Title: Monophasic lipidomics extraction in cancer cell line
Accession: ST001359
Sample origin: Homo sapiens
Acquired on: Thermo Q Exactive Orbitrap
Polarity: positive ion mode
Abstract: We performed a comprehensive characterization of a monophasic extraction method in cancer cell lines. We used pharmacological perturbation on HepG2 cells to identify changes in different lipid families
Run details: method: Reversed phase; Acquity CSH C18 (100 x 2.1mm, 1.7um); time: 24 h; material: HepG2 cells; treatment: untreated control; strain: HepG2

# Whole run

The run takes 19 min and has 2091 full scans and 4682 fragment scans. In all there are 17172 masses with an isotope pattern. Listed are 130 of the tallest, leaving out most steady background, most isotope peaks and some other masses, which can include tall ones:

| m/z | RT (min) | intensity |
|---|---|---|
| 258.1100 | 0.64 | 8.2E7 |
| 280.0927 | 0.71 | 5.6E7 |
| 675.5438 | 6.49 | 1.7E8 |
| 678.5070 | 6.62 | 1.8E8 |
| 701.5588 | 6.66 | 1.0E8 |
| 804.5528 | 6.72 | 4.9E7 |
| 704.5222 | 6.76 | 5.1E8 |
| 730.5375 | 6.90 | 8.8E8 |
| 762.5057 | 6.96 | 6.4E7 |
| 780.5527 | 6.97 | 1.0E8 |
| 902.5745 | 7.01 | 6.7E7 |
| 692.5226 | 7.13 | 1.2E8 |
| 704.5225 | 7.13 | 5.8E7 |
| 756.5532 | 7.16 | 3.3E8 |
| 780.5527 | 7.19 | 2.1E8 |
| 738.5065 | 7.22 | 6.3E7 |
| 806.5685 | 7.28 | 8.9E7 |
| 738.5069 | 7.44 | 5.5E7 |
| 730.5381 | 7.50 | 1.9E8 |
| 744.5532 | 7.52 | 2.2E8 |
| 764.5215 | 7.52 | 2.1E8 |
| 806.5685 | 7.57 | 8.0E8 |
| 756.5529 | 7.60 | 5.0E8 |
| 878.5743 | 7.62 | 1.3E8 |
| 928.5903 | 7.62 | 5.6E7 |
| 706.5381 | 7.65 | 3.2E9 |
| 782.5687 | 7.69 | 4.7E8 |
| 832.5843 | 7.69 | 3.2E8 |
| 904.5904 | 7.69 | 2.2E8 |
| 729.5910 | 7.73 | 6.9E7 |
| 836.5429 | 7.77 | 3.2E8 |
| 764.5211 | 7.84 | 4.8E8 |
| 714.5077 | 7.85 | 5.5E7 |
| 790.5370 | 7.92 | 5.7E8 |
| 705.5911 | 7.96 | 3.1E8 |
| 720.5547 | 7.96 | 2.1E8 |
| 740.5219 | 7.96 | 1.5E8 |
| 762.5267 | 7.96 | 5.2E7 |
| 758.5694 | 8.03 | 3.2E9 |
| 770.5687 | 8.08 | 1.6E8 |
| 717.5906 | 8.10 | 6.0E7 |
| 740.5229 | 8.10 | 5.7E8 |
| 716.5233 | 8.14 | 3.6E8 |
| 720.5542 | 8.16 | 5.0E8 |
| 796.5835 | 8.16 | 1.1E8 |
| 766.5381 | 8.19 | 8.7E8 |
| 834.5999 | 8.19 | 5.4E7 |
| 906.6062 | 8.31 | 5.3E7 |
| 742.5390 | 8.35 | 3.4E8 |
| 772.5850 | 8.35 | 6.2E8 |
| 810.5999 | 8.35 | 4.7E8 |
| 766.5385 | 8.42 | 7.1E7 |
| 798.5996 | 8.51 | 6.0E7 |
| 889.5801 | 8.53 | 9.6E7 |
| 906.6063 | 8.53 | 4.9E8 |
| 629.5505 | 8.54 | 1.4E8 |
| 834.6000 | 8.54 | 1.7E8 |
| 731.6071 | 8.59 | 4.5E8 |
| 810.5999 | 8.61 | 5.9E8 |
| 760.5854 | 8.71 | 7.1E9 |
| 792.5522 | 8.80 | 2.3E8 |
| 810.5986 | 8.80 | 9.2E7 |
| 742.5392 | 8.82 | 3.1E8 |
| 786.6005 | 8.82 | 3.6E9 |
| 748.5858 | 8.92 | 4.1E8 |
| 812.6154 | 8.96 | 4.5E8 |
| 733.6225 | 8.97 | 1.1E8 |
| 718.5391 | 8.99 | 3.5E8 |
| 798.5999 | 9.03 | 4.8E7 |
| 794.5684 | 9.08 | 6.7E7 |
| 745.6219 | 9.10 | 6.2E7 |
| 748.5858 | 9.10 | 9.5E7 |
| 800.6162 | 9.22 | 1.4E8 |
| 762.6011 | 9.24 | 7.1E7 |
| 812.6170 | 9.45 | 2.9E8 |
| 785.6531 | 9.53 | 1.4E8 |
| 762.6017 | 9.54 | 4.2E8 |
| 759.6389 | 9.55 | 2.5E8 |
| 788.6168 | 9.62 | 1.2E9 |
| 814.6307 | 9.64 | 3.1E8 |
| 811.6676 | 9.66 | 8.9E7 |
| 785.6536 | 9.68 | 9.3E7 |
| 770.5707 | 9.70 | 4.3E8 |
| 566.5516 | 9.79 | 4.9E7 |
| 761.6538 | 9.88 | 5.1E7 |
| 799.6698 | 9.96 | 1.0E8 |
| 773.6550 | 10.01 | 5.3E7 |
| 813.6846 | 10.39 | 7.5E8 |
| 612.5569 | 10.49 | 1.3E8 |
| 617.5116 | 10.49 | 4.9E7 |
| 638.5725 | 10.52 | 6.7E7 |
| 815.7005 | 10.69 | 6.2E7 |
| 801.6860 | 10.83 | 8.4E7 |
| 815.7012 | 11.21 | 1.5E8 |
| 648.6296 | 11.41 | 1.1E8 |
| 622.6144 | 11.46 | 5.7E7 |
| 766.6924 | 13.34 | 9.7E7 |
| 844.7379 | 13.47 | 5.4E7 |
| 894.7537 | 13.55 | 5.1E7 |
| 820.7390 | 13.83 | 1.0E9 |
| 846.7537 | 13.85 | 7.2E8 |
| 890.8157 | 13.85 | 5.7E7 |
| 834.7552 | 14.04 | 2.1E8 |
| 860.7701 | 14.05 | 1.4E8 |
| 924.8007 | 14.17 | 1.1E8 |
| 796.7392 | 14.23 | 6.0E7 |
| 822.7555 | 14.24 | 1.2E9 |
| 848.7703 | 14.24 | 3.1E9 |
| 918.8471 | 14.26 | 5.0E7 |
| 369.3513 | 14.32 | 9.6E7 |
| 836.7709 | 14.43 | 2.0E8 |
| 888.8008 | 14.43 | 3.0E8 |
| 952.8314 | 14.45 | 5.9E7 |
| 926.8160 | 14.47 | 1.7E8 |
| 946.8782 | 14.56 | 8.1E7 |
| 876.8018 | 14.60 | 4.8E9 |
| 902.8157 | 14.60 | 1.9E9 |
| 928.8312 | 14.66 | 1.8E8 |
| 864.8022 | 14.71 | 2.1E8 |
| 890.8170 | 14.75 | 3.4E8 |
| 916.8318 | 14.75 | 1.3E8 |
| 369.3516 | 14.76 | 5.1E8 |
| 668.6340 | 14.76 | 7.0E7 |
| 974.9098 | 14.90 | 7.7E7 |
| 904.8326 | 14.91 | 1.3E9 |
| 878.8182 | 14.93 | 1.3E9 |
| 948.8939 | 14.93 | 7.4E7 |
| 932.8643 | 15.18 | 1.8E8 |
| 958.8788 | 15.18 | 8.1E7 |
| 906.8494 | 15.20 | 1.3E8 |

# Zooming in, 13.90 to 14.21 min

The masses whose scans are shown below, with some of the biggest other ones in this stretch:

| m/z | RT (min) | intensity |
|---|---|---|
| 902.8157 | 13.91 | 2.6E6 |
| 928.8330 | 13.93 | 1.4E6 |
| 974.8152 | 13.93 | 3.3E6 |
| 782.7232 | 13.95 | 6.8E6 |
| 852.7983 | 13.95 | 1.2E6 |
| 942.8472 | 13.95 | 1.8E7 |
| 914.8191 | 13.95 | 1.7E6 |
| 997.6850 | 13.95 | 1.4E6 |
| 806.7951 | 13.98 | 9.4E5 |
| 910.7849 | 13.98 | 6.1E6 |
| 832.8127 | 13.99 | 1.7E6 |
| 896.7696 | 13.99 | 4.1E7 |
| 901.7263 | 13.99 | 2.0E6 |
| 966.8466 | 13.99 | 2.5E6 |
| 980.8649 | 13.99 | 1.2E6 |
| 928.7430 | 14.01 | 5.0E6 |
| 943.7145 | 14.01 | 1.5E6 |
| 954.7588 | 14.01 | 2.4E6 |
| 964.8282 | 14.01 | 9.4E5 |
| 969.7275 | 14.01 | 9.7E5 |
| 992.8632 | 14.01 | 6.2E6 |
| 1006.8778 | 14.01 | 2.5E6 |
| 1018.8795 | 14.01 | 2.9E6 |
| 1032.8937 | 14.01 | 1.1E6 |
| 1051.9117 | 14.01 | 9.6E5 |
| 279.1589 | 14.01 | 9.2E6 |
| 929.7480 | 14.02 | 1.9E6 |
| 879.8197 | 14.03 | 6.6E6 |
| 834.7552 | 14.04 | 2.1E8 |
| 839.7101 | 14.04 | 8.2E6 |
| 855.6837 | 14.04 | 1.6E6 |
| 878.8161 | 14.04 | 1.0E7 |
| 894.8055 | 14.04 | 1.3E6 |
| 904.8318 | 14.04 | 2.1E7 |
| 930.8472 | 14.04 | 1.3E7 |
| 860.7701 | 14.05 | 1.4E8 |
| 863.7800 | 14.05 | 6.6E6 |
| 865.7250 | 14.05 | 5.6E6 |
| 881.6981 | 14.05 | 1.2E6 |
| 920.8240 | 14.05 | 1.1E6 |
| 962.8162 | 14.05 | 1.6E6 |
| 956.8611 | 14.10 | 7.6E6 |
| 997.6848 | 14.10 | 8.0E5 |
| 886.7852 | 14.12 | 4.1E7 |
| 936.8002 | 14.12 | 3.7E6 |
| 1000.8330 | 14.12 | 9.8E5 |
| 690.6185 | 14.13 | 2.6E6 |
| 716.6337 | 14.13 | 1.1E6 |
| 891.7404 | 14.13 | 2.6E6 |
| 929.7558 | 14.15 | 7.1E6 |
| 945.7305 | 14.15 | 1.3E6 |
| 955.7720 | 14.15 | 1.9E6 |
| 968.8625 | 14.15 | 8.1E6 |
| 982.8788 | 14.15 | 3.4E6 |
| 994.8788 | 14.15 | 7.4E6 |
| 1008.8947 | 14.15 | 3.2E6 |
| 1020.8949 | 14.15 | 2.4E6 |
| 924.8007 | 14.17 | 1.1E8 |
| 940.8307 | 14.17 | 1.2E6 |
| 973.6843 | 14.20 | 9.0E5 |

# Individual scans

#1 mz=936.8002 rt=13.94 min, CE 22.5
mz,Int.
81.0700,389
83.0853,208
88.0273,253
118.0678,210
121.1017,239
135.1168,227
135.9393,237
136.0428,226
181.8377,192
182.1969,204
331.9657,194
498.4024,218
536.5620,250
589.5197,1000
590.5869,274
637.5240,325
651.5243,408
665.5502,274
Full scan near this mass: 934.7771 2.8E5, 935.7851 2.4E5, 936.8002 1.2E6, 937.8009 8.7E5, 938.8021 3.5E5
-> Best ion formula, uncertain: C60H106NO6+. Class: Glycerolipids.
Assigned peaks:
665.5502 C44H73O4+
651.5243 C42H69NO4+•
637.5240 C38H71NO6+•
590.5869 C39H76NO2+
589.5197 C38H69O4+
135.1168 C10H15+
121.1017 C9H13+
83.0853 C6H11+
81.0700 C6H9+

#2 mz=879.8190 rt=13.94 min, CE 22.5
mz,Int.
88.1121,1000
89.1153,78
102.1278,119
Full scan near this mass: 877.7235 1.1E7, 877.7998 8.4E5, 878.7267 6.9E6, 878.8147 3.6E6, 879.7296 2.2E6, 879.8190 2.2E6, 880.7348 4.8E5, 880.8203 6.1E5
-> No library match. Formula: undetermined. Low-mass fragments fit 102.1278 C6H16N+, 88.1121 C5H14N+. The spectrum may be mixed.

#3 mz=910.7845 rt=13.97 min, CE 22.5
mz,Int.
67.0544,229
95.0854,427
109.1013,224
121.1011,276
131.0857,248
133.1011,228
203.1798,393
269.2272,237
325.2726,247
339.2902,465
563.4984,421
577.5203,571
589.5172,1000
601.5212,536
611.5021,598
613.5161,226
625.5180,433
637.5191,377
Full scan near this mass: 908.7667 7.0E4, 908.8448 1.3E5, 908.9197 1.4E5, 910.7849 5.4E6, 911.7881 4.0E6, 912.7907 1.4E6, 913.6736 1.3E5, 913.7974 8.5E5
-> Level 3: TG 55:6 | C58H100O6 | [M+NH4]+. Sum composition; the individual chains are not resolved.
Assigned peaks:
637.5191 C42H69O4+
625.5180 C41H69O4+
613.5161 C40H69O4+
611.5021 C40H67O4+
601.5212 C39H69O4+
589.5172 C38H69O4+
577.5203 C37H69O4+
339.2902 C21H39O3+
325.2726 C20H37O3+
269.2272 C20H29+
203.1798 C15H23+
133.1011 C10H13+
131.0857 C10H11+
121.1011 C9H13+
109.1013 C8H13+
95.0854 C7H11+
67.0544 C5H7+

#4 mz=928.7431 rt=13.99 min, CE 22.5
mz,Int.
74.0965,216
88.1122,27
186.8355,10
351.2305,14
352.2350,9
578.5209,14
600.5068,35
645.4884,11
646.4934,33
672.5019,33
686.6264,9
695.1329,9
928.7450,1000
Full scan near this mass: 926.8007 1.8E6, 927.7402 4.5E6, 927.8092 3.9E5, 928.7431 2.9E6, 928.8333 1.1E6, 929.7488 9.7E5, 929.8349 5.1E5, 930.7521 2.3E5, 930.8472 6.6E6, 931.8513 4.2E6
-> Ion formula C59H100NaO6+; adduct and structure open. The selected precursor is its M+1 isotope peak.

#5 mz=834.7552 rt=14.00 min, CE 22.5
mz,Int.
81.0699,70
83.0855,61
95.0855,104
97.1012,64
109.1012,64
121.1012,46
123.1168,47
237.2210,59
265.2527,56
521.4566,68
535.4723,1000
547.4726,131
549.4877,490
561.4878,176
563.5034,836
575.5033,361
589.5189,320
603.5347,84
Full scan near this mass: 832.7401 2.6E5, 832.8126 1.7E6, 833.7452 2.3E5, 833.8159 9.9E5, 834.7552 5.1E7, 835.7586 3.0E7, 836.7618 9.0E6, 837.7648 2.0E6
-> [M+NH4]+ of TG 49:2, C52H96O6 (rule-based lipid annotation). Sum composition; the individual chains are not resolved.
Assigned peaks:
603.5347 C39H71O4+
589.5189 C38H69O4+
575.5033 C37H67O4+
563.5034 C36H67O4+
561.4878 C36H65O4+
549.4877 C35H65O4+
547.4726 C35H63O4+
535.4723 C34H63O4+
521.4566 C33H61O4+
265.2527 C18H33O+
237.2210 C16H29O+
123.1168 C9H15+
121.1012 C9H13+
109.1012 C8H13+
97.1012 C7H13+
95.0855 C7H11+
83.0855 C6H11+
81.0699 C6H9+

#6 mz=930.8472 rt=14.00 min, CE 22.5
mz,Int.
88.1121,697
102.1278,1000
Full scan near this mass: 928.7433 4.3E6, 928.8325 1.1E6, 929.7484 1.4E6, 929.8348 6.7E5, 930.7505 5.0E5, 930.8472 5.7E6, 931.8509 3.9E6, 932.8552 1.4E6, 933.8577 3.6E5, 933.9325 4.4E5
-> Best ion formula, uncertain: C59H112NO6+.

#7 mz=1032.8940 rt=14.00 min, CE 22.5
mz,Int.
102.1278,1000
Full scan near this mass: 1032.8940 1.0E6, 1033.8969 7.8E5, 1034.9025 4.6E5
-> Best ion formula, uncertain: C67H118NO6+.

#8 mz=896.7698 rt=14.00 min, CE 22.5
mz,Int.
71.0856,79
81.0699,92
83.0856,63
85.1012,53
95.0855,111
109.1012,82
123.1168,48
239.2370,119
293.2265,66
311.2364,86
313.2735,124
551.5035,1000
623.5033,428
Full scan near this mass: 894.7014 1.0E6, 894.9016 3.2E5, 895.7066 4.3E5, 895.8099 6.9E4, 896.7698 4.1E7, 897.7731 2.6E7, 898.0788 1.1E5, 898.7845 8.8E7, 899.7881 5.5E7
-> Level 3: TG 54:6 | C57H98O6 | [M+NH4]+. Only the total of carbons and double bonds is known.
Assigned peaks:
623.5033 C41H67O4+
551.5035 C35H67O4+
313.2735 C19H37O3+
311.2364 C22H31O+
293.2265 C22H29+
239.2370 C16H31O+
123.1168 C9H15+
109.1012 C8H13+
95.0855 C7H11+
85.1012 C6H13+
83.0856 C6H11+
81.0699 C6H9+
71.0856 C5H11+

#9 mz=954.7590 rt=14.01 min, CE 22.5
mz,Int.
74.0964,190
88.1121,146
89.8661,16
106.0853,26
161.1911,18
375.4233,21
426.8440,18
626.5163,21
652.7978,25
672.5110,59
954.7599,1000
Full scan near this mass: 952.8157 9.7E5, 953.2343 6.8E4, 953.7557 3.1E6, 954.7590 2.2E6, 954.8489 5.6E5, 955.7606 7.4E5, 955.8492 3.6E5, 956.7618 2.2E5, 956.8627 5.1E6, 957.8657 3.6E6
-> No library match. Formula: undetermined. Low-mass fragments fit 106.0853 C4H12NO2+, 88.1121 C5H14N+, 74.0964 C4H12N+.

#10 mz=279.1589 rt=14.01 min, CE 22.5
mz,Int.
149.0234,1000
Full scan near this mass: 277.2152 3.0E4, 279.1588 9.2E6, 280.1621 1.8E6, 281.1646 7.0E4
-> Likely formula C16H22O4 ([M+H]+, ion C16H23O4+).
Assigned peaks:
149.0234 C8H5O3+
Chance of each structure for C16H22O4 [M+H]+:
Dibutyl phthalate, CCCCOC(=O)c1ccccc1C(=O)OCCCC (0.40)
Diisobutyl phthalate, CC(C)COC(=O)c1ccccc1C(=O)OCC(C)C (0.09)
Butyl isobutyl phthalate, CCCCOC(=O)c1ccccc1C(=O)OCC(C)C (0.06)
Octyl hydrogen phthalate, CCCCCCCCOC(=O)c1ccccc1C(=O)O (0.06)
something else (0.39)

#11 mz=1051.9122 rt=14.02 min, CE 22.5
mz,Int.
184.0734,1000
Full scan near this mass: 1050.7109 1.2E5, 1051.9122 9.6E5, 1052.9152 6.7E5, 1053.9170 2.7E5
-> Best ion formula, uncertain: C63H124N2O7P+.
Assigned peaks:
184.0734 C5H15NO4P+

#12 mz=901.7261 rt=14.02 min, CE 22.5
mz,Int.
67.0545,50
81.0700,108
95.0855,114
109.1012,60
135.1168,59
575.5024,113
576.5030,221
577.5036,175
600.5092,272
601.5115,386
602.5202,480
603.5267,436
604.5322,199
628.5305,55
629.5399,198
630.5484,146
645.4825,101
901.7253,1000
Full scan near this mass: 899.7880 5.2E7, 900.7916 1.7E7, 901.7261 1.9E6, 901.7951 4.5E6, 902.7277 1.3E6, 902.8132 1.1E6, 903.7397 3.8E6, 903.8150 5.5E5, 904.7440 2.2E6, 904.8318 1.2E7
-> Elutes with scan 8, and together they fit one molecule, C57H98O6, as [M+NH4]+ there and [M+Na]+ here. The ion is then C57H98NaO6+.

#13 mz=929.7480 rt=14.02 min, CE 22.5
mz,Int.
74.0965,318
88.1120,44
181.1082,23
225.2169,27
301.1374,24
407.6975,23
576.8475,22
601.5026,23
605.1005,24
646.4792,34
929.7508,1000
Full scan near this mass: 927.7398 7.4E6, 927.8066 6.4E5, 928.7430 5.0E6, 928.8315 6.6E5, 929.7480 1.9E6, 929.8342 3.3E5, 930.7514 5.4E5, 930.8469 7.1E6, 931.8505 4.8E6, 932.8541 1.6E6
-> Best ion formula, uncertain: C59H100NaO6+. The selected precursor is its M+2 isotope peak.

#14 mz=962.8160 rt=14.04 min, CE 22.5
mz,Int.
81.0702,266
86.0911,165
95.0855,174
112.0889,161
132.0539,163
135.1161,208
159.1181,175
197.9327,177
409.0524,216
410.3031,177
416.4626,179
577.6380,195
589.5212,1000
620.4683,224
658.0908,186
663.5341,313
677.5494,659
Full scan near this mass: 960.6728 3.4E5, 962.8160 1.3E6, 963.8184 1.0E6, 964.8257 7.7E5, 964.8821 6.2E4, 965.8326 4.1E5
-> Ion formula C62H108NO6+; adduct and structure open. Class: Glycerolipids.
Assigned peaks:
677.5494 C45H73O4+
663.5341 C44H71O4+
620.4683 C40H62NO4+
589.5212 C38H69O4+
135.1161 C10H15+
95.0855 C7H11+
81.0702 C6H9+

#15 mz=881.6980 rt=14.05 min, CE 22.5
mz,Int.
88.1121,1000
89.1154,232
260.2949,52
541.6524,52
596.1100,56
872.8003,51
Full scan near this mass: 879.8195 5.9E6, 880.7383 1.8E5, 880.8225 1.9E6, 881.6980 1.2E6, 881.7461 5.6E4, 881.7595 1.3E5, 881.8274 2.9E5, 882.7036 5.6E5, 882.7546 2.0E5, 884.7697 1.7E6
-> Ion formula C54H98KO6+; adduct and structure open. Another ion of the same compound would help confirm this. Some main peaks are unassigned, so the spectrum may be mixed.

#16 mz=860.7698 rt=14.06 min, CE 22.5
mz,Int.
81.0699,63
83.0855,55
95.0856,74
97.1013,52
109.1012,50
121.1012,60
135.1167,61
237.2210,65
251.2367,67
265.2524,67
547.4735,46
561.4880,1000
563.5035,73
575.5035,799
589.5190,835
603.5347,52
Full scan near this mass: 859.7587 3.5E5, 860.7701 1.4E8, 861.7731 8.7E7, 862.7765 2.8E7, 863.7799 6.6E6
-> Comes out with scan 15, and the two masses fit one molecule, C54H98O6, as [M+K]+ there and [M+NH4]+ here. [M+NH4]+ of TG 51:3, C54H98O6 (rule-based lipid annotation).
Assigned peaks:
603.5347 C39H71O4+
589.5190 C38H69O4+
575.5035 C37H67O4+
563.5035 C36H67O4+
561.4880 C36H65O4+
547.4735 C35H63O4+
265.2524 C18H33O+
251.2367 C17H31O+
237.2210 C16H29O+
135.1167 C10H15+
121.1012 C9H13+
109.1012 C8H13+
97.1013 C7H13+
95.0856 C7H11+
83.0855 C6H11+
81.0699 C6H9+

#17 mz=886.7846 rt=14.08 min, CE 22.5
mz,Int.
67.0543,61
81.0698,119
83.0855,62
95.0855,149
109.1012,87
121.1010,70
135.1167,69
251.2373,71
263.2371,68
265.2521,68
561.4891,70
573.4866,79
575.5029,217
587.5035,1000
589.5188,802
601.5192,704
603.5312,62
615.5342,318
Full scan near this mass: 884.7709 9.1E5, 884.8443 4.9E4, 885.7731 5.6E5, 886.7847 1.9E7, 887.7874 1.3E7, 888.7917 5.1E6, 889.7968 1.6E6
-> Lipid: TG 53:4 (C56H100O6, [M+NH4]+). Only the total of carbons and double bonds is known.
Assigned peaks:
615.5342 C40H71O4+
603.5312 C39H71O4+
601.5192 C39H69O4+
589.5188 C38H69O4+
587.5035 C38H67O4+
575.5029 C37H67O4+
573.4866 C37H65O4+
561.4891 C36H65O4+
265.2521 C18H33O+
263.2371 C18H31O+
251.2373 C17H31O+
135.1167 C10H15+
121.1010 C9H13+
109.1012 C8H13+
95.0855 C7H11+
83.0855 C6H11+
81.0698 C6H9+
67.0543 C5H7+

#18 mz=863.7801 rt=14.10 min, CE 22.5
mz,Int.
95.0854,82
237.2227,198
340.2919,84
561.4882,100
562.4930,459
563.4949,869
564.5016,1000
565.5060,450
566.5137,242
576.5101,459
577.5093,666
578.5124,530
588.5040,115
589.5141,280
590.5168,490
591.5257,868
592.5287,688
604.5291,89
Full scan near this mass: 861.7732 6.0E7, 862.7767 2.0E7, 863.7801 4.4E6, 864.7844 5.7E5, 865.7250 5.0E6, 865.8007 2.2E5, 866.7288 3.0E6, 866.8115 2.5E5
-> Ion formula C53H103N2O6+; adduct and structure open. Another ion of the same compound would help confirm this.
Assigned peaks:
604.5291 C38H70NO4+
592.5287 C37H70NO4+
591.5257 C37H69NO4+•
590.5168 C37H68NO4+
589.5141 C33H69N2O6+
578.5124 C36H68NO4+
577.5093 C36H67NO4+•
566.5137 C35H68NO4+
564.5016 C35H66NO4+
561.4882 C36H65O4+
237.2227 C16H29O+
95.0854 C7H11+

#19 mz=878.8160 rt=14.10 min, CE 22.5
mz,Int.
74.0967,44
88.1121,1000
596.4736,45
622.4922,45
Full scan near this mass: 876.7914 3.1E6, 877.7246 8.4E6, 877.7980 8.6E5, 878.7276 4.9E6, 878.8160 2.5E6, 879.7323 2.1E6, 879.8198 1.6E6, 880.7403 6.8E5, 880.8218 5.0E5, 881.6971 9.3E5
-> Best ion formula, uncertain: C55H108NO6+. Class: Glycerolipids. The spectrum may be mixed.

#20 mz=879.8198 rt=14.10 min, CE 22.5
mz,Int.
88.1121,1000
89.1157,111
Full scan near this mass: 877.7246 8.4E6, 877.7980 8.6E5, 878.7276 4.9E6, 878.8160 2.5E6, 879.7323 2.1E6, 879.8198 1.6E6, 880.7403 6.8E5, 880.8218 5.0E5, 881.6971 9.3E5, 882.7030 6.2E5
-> Best ion formula, uncertain: C55H108NO6+. The selected precursor is its M+1 isotope peak. The spectrum may be mixed.

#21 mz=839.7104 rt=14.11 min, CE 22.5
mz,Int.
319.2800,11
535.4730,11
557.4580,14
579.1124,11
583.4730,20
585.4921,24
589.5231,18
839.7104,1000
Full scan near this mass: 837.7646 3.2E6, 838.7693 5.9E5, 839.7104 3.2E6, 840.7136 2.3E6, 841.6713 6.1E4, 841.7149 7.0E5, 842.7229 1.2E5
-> Appears at about the same time as scan 5, and the two masses fit one molecule, C52H96O6, as [M+NH4]+ there and [M+Na]+ here. That would make the ion C52H96NaO6+.

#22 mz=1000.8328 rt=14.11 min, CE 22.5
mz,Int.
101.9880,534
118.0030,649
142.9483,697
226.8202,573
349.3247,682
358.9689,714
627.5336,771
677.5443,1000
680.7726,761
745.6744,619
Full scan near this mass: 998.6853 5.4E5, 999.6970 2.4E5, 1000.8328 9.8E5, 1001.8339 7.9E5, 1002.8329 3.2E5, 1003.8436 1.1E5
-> Best ion formula, uncertain: C65H110NO6+. Some main peaks are unassigned, so the spectrum may be mixed.

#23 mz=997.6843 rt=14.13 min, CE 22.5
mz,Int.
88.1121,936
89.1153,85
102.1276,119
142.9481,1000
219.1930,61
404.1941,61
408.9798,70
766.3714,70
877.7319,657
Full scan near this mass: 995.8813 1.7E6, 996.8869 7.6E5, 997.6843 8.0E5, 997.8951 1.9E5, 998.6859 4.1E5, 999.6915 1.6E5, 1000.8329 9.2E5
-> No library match. Formula: undetermined. Low-mass fragments fit 102.1276 C6H16N+, 88.1121 C5H14N+.

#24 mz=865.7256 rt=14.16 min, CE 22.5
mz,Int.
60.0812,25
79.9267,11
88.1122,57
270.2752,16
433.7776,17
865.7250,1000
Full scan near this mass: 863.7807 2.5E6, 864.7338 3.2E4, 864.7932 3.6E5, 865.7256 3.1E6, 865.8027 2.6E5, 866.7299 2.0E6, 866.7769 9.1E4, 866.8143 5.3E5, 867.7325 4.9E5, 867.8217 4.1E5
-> Appears at about the same time as scan 16, and the two masses fit one molecule, C54H98O6, as [M+NH4]+ there and [M+Na]+ here. That would make the ion C54H98NaO6+.

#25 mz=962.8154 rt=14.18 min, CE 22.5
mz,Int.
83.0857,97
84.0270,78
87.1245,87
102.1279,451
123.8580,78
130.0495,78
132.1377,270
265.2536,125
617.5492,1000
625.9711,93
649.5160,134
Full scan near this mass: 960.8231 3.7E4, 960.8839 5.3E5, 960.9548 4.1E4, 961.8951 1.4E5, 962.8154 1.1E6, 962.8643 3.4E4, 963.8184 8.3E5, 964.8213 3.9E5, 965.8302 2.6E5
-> Best ion formula, uncertain: C62H108NO6+.
Assigned peaks:
649.5160 C43H69O4+
617.5492 C40H73O4+
265.2536 C18H33O+
83.0857 C6H11+

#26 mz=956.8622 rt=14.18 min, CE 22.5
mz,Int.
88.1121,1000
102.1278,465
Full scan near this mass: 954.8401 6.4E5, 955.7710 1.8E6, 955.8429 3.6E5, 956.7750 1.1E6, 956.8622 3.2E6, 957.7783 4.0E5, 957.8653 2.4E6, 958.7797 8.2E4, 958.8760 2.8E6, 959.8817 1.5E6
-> Best ion formula, uncertain: C61H114NO6+. This scan alone may not settle the call.

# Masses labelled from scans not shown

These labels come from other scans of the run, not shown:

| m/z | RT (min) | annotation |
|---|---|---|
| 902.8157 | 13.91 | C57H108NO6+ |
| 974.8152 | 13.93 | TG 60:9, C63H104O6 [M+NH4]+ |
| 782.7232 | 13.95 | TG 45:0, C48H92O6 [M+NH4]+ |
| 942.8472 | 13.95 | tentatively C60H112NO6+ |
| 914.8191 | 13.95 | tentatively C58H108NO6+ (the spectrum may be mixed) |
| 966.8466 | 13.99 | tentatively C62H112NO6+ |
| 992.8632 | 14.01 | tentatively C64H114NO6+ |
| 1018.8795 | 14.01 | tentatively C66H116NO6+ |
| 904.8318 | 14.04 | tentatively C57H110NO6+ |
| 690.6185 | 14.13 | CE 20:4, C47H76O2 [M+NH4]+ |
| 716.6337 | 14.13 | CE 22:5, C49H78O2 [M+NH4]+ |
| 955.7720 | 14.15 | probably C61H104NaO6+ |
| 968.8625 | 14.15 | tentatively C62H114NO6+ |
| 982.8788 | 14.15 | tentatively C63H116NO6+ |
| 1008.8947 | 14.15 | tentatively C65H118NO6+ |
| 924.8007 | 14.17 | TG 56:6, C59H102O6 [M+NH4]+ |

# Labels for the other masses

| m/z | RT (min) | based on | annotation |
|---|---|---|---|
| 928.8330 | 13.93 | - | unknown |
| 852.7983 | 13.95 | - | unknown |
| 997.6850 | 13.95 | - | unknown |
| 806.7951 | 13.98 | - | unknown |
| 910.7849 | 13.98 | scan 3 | TG 55:6, C58H100O6 [M+NH4]+ |
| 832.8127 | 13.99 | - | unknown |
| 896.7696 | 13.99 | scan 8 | TG 54:6, C57H98O6 [M+NH4]+ |
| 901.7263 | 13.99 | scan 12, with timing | probably [M+Na]+ of the molecule that gives 896.7696 (TG 54:6) |
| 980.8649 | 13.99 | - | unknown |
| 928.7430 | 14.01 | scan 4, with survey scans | probably an isotope peak of 927.7401 |
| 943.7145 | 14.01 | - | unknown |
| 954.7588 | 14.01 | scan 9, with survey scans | probably an isotope peak of 953.7558 |
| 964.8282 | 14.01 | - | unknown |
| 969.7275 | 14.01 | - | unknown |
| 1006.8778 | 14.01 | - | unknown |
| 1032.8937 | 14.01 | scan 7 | tentatively C67H118NO6+ |
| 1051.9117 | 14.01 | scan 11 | tentatively C63H124N2O7P+ |
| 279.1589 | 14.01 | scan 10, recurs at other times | probably C16H22O4 [M+H]+ (perhaps background, or a peak's tail) |
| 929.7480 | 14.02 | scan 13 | perhaps an isotope peak of C59H100NaO6+ |
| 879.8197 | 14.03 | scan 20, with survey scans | probably an isotope peak of 878.8161 |
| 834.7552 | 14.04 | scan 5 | TG 49:2, C52H96O6 [M+NH4]+ |
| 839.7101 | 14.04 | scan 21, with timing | probably [M+Na]+ of the molecule that gives 834.7552 (TG 49:2) |
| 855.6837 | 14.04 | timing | probably [M+K]+ of the molecule that gives 834.7552 (TG 49:2) |
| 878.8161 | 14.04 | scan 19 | tentatively C55H108NO6+ (the spectrum may be mixed) |
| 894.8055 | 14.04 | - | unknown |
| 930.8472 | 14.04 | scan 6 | tentatively C59H112NO6+ |
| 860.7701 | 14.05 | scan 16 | TG 51:3, C54H98O6 [M+NH4]+ |
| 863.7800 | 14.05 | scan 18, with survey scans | probably an isotope peak of 860.7701, and not the ion that its scan alone suggests |
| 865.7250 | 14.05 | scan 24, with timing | probably [M+Na]+ of the molecule that gives 860.7701 (TG 51:3) |
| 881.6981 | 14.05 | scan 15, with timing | probably [M+K]+ of the molecule that gives 860.7701 (TG 51:3) |
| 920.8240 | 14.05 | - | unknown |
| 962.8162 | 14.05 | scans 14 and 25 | C62H108NO6+ |
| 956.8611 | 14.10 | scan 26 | tentatively C61H114NO6+ |
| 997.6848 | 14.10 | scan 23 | unknown |
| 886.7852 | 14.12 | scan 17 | TG 53:4, C56H100O6 [M+NH4]+ |
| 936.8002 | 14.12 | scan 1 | tentatively C60H106NO6+ |
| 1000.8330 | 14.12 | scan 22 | tentatively C65H110NO6+ (the spectrum may be mixed) |
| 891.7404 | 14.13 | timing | probably [M+Na]+ of the molecule that gives 886.7852 (TG 53:4) |
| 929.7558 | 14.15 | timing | probably [M+Na]+ of the molecule that gives 924.8007 (TG 56:6) |
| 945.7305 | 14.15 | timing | probably [M+K]+ of the molecule that gives 924.8007 (TG 56:6) |
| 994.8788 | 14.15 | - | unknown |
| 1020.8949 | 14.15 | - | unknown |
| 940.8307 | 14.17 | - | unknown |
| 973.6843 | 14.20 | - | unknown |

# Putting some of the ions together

- At 13.99 min, 2 masses probably come from one molecule, TG 54:6 (C57H98O6): 896.7696 [M+NH4]+ and 901.7263 [M+Na]+.
- At 14.04 min, 3 masses probably come from one molecule, TG 49:2 (C52H96O6): 834.7552 [M+NH4]+, 839.7101 [M+Na]+ and 855.6837 [M+K]+.
- At 14.05 min, 3 masses probably come from one molecule, TG 51:3 (C54H98O6): 860.7701 [M+NH4]+, 865.7250 [M+Na]+ and 881.6981 [M+K]+.
- At 14.12 min, 2 masses probably come from one molecule, TG 53:4 (C56H100O6): 886.7852 [M+NH4]+ and 891.7404 [M+Na]+.
- At 14.17 min, 3 masses probably come from one molecule, TG 56:6 (C59H102O6): 924.8007 [M+NH4]+, 929.7558 [M+Na]+ and 945.7305 [M+K]+.